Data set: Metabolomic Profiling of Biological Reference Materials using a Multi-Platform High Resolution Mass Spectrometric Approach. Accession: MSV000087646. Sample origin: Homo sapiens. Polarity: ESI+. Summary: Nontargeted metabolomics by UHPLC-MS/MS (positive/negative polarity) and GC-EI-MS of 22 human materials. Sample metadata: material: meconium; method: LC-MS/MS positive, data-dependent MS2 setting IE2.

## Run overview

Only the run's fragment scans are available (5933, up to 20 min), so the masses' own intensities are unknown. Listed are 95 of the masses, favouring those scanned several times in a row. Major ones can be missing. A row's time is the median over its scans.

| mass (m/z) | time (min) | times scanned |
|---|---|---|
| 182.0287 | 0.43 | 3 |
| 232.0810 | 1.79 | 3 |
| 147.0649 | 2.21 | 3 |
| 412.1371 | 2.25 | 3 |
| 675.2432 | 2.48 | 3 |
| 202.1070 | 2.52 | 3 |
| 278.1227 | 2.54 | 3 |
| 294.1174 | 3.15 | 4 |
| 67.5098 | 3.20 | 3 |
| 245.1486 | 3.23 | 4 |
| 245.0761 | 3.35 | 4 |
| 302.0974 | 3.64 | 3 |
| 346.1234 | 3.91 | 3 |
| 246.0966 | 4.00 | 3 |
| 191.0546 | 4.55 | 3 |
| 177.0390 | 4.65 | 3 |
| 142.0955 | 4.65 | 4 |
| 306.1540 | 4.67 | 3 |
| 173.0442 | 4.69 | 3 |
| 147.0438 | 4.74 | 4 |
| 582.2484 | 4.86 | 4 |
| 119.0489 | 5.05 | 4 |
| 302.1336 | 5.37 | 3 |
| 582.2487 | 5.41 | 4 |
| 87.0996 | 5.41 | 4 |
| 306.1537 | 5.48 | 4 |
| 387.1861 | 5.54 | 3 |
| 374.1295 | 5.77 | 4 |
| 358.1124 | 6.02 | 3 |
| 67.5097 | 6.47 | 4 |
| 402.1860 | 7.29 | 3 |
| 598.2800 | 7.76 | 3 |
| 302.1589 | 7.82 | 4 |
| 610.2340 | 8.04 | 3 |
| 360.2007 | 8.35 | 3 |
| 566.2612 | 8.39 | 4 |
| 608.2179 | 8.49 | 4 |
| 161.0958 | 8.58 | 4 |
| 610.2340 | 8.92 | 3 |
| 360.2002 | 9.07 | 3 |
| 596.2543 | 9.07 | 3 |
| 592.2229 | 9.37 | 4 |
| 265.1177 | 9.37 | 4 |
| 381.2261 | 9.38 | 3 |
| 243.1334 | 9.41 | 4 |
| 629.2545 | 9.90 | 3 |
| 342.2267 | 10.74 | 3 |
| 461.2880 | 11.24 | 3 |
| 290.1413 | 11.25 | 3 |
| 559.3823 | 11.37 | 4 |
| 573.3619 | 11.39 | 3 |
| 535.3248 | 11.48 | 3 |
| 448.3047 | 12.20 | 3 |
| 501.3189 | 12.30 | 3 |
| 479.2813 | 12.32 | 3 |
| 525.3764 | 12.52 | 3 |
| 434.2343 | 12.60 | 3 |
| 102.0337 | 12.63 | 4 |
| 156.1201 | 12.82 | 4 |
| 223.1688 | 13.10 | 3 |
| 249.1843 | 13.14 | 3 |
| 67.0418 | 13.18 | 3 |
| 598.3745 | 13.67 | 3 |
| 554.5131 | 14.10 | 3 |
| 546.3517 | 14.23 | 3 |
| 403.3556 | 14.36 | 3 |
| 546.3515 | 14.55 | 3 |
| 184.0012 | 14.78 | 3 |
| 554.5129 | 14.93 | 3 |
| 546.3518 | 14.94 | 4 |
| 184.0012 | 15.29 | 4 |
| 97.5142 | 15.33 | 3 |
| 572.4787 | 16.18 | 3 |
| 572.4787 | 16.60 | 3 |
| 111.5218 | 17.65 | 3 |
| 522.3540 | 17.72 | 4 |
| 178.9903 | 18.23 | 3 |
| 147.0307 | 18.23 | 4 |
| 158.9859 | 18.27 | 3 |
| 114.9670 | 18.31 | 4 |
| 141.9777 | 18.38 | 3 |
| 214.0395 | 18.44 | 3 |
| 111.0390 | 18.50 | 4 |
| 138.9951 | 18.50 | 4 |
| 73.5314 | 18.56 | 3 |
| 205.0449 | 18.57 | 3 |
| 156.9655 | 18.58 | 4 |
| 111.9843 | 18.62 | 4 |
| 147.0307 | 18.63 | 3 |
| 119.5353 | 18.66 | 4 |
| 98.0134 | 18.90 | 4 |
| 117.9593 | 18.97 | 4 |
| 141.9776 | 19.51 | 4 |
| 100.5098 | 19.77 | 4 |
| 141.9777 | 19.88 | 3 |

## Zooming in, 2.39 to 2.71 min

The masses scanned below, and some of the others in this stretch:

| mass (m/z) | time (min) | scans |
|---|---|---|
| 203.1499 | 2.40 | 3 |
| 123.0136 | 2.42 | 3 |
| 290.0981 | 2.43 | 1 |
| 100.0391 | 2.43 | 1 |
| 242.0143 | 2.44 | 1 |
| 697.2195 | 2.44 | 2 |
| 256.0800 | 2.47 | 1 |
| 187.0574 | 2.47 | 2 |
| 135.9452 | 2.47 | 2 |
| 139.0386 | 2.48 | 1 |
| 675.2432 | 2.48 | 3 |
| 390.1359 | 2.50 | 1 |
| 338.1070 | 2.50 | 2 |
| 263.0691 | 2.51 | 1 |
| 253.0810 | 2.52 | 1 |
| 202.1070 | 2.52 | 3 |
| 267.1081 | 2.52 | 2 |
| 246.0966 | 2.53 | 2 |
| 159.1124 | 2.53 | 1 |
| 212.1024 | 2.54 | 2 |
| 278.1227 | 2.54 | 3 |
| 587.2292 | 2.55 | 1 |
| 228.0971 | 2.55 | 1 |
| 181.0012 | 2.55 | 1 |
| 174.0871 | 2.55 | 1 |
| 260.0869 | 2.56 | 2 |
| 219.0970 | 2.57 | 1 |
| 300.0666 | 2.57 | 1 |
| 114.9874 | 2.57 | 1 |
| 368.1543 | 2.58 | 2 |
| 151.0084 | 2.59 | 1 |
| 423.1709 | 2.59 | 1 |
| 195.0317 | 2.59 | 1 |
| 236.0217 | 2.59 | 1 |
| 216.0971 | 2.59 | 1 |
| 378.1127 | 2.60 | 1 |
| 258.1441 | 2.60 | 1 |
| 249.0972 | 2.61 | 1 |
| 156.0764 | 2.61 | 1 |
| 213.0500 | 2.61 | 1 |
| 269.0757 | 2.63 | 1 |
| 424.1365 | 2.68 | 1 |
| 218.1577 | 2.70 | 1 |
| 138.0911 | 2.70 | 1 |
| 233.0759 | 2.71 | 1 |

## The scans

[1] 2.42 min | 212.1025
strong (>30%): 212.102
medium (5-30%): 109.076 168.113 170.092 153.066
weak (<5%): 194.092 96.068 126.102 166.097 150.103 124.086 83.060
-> Likely N-Acetyl-3-methylhistidine, CC(=O)NC(Cc1cncn1C)C(=O)O (C9H13N3O3, [M+H]+). Class: Carboxylic acids and derivatives.
Candidates for C9H13N3O3 [M+H]+, with the chance of each: 0.71 N-Acetyl-3-methylhistidine, CC(=O)NC(Cc1cncn1C)C(=O)O; 0.07 N-Acetyl-1-methyl-histidine, CC(=O)NC(Cc1cn(C)cn1)C(=O)O; 0.22 something else
Assigned peaks: 109.076 = C6H9N2+; 126.102 = C6H12N3+ (C3H2O3 lost); 153.066 = C7H9N2O2+ (piece *C(Cc1cncn1C)C(=O)O); 166.097 = C8H12N3O+ (CH2O2 lost); 168.113 = C8H14N3O+ (CO2 lost); 170.092 = C7H12N3O2+ (C2H2O lost); 194.092 = C9H12N3O2+ (H2O lost); 212.102 = C9H14N3O3+ precursor

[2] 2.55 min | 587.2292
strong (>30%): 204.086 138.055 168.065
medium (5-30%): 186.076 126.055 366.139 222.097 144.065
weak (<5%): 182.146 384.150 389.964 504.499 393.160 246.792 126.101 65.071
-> Ion C22H39N2O16+, likely [M+H]+ of C22H38N2O16; structure open. Class: Organooxygen compounds.
Candidates for C22H38N2O16 [M+H]+, with the chance of each: 0.22 beta-Gal-(1->3)-[beta-GlcNAc-(1->6)]-GalNAc, CC(=O)NC1C(OCC2OC(O)C(NC(C)=O)C(OC3OC(CO)C(O)C(O)C3O)C2O)OC(CO)C(O)C1O; 0.78 something else
Assigned peaks: 126.055 = C6H8NO2+; 138.055 = C7H8NO2+; 144.065 = C6H10NO3+; 168.065 = C8H10NO3+; 186.076 = C8H12NO4+; 204.086 = C8H14NO5+; 222.097 = C8H16NO6+; 366.139 = C14H24NO10+

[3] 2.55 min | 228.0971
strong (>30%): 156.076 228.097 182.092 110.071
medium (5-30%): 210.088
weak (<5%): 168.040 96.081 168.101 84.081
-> [M+H]+ of C9H13N3O4; probably 2-(1-carboxyethylamino)-3-(1H-imidazol-5-yl)propanoic acid, CC(NC(Cc1cnc[nH]1)C(=O)O)C(=O)O or a near isomer. Class: Carboxylic acids and derivatives.
Assigned peaks: 110.071 = C5H8N3+; 156.076 = C6H10N3O2+ (C3H4O2 lost); 168.040 = C6H6N3O3+ (C3H8O lost); 182.092 = C8H12N3O2+ (CH2O2 lost); 210.088 = C9H12N3O3+ (H2O lost); 228.097 = C9H14N3O4+ precursor

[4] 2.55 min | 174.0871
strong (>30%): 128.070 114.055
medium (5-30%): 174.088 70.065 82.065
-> Ion C6H12N3O3+, likely [M+H]+ of C6H11N3O3; structure open.

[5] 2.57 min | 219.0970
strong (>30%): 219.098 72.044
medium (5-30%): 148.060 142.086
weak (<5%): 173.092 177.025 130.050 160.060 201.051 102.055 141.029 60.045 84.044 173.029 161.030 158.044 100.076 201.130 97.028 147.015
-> [M+H]+ of C8H14N2O5; probably Alanine glutamate, CC(N)C(=O)NC(CCC(=O)O)C(=O)O or a near isomer. Class: Carboxylic acids and derivatives.
Assigned peaks: 60.045 = C2H6NO+; 72.044 = C3H6NO+; 84.044 = C4H6NO+; 100.076 = C5H10NO+; 102.055 = C4H8NO2+; 130.050 = C5H8NO3+ (C3H7NO2 lost); 141.029 = C5H5N2O3+; 142.086 = C7H12NO2+ (CH3NO3 lost); 148.060 = C5H10NO4+ (C3H5NO lost); 158.044 = C6H8NO4+ (C2H7NO lost); 160.060 = C6H10NO4+ (C2H5NO lost); 173.092 = C7H13N2O3+ (CH2O2 lost); 219.098 = C8H15N2O5+ precursor

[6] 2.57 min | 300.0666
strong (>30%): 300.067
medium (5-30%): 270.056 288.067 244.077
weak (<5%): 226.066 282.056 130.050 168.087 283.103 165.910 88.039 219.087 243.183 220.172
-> Losses from the precursor: H2O to 282.056, CH2O to 270.056, C2H2O3 to 226.066. Formula: undetermined. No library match.

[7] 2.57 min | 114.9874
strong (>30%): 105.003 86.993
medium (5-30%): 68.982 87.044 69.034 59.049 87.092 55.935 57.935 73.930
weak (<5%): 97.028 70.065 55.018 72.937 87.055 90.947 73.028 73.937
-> Likely magnesium adduct ion: MgC2H3O4+.

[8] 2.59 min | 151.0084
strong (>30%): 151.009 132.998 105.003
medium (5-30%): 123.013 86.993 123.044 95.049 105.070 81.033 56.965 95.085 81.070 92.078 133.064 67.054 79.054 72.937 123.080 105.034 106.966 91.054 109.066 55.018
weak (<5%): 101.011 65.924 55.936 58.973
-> Losses from the precursor: H2O to 132.998, CO to 123.013, CH2O2 to 105.003, CH2O2 + H2O to 86.993. Formula: undetermined. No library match.

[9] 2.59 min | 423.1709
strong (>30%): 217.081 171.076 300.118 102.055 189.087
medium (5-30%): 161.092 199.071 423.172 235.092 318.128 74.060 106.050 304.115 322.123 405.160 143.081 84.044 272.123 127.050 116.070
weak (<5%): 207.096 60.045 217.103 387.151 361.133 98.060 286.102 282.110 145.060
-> Ion formula C15H27N4O10+; adduct and structure open.
Assigned peaks: 74.060 = C3H8NO+; 84.044 = C4H6NO+; 102.055 = C4H8NO2+; 106.050 = C3H8NO3+; 116.070 = C5H10NO2+; 127.050 = C5H7N2O2+; 143.081 = C6H11N2O2+; 161.092 = C6H13N2O3+; 171.076 = C7H11N2O3+; 189.087 = C7H13N2O4+; 199.071 = C8H11N2O4+; 217.081 = C8H13N2O5+; 235.092 = C8H15N2O6+; 272.123 = C11H18N3O5+; 300.118 = C12H18N3O6+; 318.128 = C12H20N3O7+; 405.160 = C15H25N4O9+ (H2O lost); 423.172 = C15H27N4O10+ precursor

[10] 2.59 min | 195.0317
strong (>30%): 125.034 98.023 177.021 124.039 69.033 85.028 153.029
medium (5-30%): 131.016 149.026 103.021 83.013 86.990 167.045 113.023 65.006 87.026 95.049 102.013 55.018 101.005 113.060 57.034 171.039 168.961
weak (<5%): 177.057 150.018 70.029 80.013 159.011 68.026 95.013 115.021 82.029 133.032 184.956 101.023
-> Losses from the precursor: H2O to 177.021, CH2O2 to 149.026, CH2O2 + H2O to 131.016. Fragments with one fitting formula: 113.060 C6H9O2+, 85.028 C4H5O2+, 69.033 C4H5O+, 57.034 C3H5O+, 55.018 C3H3O+. Formula: undetermined. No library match.

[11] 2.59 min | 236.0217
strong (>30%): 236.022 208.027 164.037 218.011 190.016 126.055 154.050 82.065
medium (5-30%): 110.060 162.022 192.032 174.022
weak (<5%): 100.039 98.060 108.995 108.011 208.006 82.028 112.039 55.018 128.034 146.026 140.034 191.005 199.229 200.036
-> Ion formula C7H10NO6S+; adduct and structure open.
Candidates for C7H11NO7S [M+H-H2O]+, with the chance of each: 0.15 O=C(O)CCC(=NCCS(=O)(=O)O)C(=O)O (in silico); 0.85 something else
Assigned peaks: 82.065 = C5H8N+; 98.060 = C5H8NO+; 100.039 = C4H6NO2+; 108.995 = C2H5O3S+; 110.060 = C6H8NO+; 126.055 = C6H8NO2+; 154.050 = C7H8NO3+ (H2O3S lost); 162.022 = C5H8NO3S+ (C2H2O3 lost); 164.037 = C5H10NO3S+ (C2O3 lost); 174.022 = C6H8NO3S+ (CH2O3 lost); 190.016 = C6H8NO4S+ (CH2O2 lost); 192.032 = C6H10NO4S+ (CO2 lost); 208.027 = C6H10NO5S+ (CO lost); 218.011 = C7H8NO5S+ (H2O lost); 236.022 = C7H10NO6S+ precursor

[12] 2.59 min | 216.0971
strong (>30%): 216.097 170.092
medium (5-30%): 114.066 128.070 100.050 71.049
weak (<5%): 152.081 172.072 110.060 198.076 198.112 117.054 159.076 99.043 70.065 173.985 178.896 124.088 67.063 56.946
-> Tentative composition C8H14N3O4+. Class: Carboxylic acids and derivatives.
Assigned peaks: 71.049 = C4H7O+; 100.050 = C3H6N3O+; 110.060 = C6H8NO+; 114.066 = C4H8N3O+; 128.070 = C6H10NO2+ (C2H4N2O2 lost); 152.081 = C7H10N3O+ (CH2O2 + H2O lost); 170.092 = C7H12N3O2+ (CH2O2 lost); 172.072 = C6H10N3O3+ (C2H4O lost); 216.097 = C8H14N3O4+ precursor

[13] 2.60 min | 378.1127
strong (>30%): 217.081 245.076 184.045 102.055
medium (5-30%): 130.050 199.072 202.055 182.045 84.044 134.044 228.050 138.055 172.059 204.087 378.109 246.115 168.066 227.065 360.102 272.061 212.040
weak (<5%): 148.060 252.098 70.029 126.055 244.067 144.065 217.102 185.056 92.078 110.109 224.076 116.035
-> [M+H]+ of C13H19N3O10; a weak lead is Asp-Glu-Asp, NC(CC(=O)O)C(=O)NC(CCC(=O)O)C(=O)NC(CC(=O)O)C(=O)O or something close to it. Class: Polypeptides.
Assigned peaks: 84.044 = C4H6NO+; 102.055 = C4H8NO2+; 130.050 = C5H8NO3+; 134.044 = C4H8NO4+; 138.055 = C7H8NO2+; 148.060 = C5H10NO4+; 168.066 = C8H10NO3+; 172.059 = C7H10NO4+; 182.045 = C8H8NO4+; 184.045 = C4H10NO7+; 199.072 = C8H11N2O4+; 202.055 = C4H12NO8+; 204.087 = C8H14NO5+; 212.040 = C5H10NO8+; 217.081 = C8H13N2O5+; 227.065 = C9H11N2O5+; 228.050 = C9H10NO6+; 245.076 = C9H13N2O6+; 252.098 = C11H14N3O4+; 272.061 = C7H14NO10+; 360.102 = C13H18N3O9+ (H2O lost)

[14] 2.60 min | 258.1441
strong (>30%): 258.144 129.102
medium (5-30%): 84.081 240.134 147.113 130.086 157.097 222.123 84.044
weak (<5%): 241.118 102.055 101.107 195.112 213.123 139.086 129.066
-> Ion formula C11H20N3O4+; adduct and structure open. Class: Carboxylic acids and derivatives.
Assigned peaks: 84.044 = C4H6NO+; 84.081 = C5H10N+; 101.107 = C5H13N2+; 102.055 = C4H8NO2+; 129.102 = C6H13N2O+; 130.086 = C6H12NO2+; 147.113 = C6H15N2O2+; 157.097 = C7H13N2O2+; 195.112 = C10H15N2O2+ (CH5NO2 lost); 222.123 = C11H16N3O2+ (2 H2O lost); 240.134 = C11H18N3O3+ (H2O lost); 241.118 = C11H17N2O4+ (NH3 lost); 258.144 = C11H20N3O4+ precursor

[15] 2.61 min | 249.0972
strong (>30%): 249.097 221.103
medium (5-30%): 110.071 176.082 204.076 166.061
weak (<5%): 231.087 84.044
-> Ion formula C11H13N4O3+; adduct and structure open. Class: Carboxylic acids and derivatives.
Assigned peaks: 110.071 = C5H8N3+; 166.061 = C7H8N3O2+ (C4H5NO lost); 176.082 = C9H10N3O+ (C2H3NO2 lost); 204.076 = C10H10N3O2+ (CH3NO lost); 221.103 = C10H13N4O2+ (CO lost); 231.087 = C11H11N4O2+ (H2O lost); 249.097 = C11H13N4O3+ precursor

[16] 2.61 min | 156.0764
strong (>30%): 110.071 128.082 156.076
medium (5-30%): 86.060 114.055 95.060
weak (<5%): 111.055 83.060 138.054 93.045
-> Ion formula C6H10N3O2+; adduct and structure open. Class: Carboxylic acids and derivatives. A better scan would help confirm this.
Assigned peaks: 86.060 = C4H8NO+ (C2H2N2O lost); 95.060 = C5H7N2+ (CH3NO2 lost); 110.071 = C5H8N3+ (CH2O2 lost); 114.055 = C5H8NO2+ (CH2N2 lost); 128.082 = C5H10N3O+ (CO lost); 156.076 = C6H10N3O2+ precursor

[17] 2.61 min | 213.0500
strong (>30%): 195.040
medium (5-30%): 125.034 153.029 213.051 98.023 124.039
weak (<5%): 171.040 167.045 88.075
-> Ion formula C8H9N2O5+; adduct and structure open.
Candidates for C8H10N2O6 [M+H-H2O]+, with the chance of each: 0.16 O=C(O)CC1NC(=O)C(CC(=O)O)NC1=O; 0.84 something else
Assigned peaks: 98.023 = C4H4NO2+; 124.039 = C6H6NO2+ (C2H3NO3 lost); 125.034 = C5H5N2O2+ (C3H4O3 lost); 153.029 = C6H5N2O3+ (C2H4O2 lost); 195.040 = C8H7N2O4+ (H2O lost); 213.051 = C8H9N2O5+ precursor

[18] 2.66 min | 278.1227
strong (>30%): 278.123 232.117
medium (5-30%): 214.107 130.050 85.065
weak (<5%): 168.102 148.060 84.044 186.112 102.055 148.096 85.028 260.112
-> Ion C11H20NO7+, likely [M+H]+ of C11H19NO7; structure open. Class: Carboxylic acids and derivatives.
Assigned peaks: 84.044 = C4H6NO+; 85.065 = C5H9O+; 130.050 = C5H8NO3+; 148.060 = C5H10NO4+; 168.102 = C9H14NO2+; 186.112 = C9H16NO3+ (C2H4O4 lost); 214.107 = C10H16NO4+ (CH2O2 + H2O lost); 232.117 = C10H18NO5+ (CH2O2 lost); 278.123 = C11H20NO7+ precursor

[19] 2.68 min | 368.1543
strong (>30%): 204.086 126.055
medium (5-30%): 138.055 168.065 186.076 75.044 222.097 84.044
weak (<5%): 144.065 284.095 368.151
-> Ion C14H26NO10+, likely [M+H]+ of C14H25NO10; structure open. Class: Organooxygen compounds.
Candidates for C14H25NO10 [M+H]+, with the chance of each: 0.19 CC(=O)NC1C(O)OC(CO)C(O)C1OC1OC(C)C(O)C(O)C1O; 0.07 alpha-Fucp-(1->4)-GlcpNAc, CC(=O)NC1C(O)OC(CO)C(OC2OC(C)C(O)C(O)C2O)C1O; 0.74 something else
Assigned peaks: 75.044 = C3H7O2+; 84.044 = C4H6NO+; 126.055 = C6H8NO2+; 138.055 = C7H8NO2+; 144.065 = C6H10NO3+; 168.065 = C8H10NO3+; 186.076 = C8H12NO4+; 204.086 = C8H14NO5+; 222.097 = C8H16NO6+; 368.151 = C14H26NO10+ precursor

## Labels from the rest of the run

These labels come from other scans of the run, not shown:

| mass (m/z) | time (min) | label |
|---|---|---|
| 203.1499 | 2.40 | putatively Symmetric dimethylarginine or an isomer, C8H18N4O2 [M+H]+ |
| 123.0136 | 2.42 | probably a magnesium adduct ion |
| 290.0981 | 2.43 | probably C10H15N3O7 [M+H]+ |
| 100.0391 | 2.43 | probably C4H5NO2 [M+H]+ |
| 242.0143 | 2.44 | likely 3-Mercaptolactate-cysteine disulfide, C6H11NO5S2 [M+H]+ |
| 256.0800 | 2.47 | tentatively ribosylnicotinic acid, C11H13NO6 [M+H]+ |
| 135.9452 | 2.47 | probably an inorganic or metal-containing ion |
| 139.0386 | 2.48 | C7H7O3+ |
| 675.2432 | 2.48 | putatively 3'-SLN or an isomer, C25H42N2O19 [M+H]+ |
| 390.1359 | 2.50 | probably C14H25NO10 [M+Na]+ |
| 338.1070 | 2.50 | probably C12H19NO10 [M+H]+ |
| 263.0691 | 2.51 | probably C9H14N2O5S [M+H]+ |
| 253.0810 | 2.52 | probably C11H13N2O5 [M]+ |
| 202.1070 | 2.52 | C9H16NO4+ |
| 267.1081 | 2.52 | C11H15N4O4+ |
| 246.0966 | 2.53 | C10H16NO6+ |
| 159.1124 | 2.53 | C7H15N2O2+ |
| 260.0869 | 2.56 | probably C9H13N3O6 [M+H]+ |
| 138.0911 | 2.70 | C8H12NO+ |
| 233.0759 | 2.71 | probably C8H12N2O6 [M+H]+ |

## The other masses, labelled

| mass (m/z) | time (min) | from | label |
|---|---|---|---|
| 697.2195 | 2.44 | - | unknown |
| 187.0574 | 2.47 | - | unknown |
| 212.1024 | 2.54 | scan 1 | likely N-Acetyl-3-methylhistidine, C9H13N3O3 [M+H]+ |
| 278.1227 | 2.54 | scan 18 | probably C11H19NO7 [M+H]+ |
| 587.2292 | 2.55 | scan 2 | probably C22H38N2O16 [M+H]+ |
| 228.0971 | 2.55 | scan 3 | likely 2-(1-carboxyethylamino)-3-(1H-imidazol-5-yl)propanoic acid or an isomer, C9H13N3O4 [M+H]+ |
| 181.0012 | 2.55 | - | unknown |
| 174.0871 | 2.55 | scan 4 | probably C6H11N3O3 [M+H]+ |
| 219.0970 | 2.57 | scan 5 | likely Alanine glutamate or an isomer, C8H14N2O5 [M+H]+ |
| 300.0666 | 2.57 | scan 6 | unknown |
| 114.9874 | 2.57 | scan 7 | probably a magnesium adduct ion |
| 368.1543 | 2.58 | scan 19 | probably C14H25NO10 [M+H]+ |
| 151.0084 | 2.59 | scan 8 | unknown |
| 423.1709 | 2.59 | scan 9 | C15H27N4O10+ |
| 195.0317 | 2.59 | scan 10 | unknown |
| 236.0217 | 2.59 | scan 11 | C7H10NO6S+ |
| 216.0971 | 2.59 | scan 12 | tentatively C8H14N3O4+ |
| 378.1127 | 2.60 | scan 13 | tentatively Asp-Glu-Asp or an isomer, C13H19N3O10 [M+H]+ |
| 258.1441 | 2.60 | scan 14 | C11H20N3O4+ |
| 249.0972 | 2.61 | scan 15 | C11H13N4O3+ |
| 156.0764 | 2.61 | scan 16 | probably C6H10N3O2+ |
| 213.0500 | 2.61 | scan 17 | C8H9N2O5+ |
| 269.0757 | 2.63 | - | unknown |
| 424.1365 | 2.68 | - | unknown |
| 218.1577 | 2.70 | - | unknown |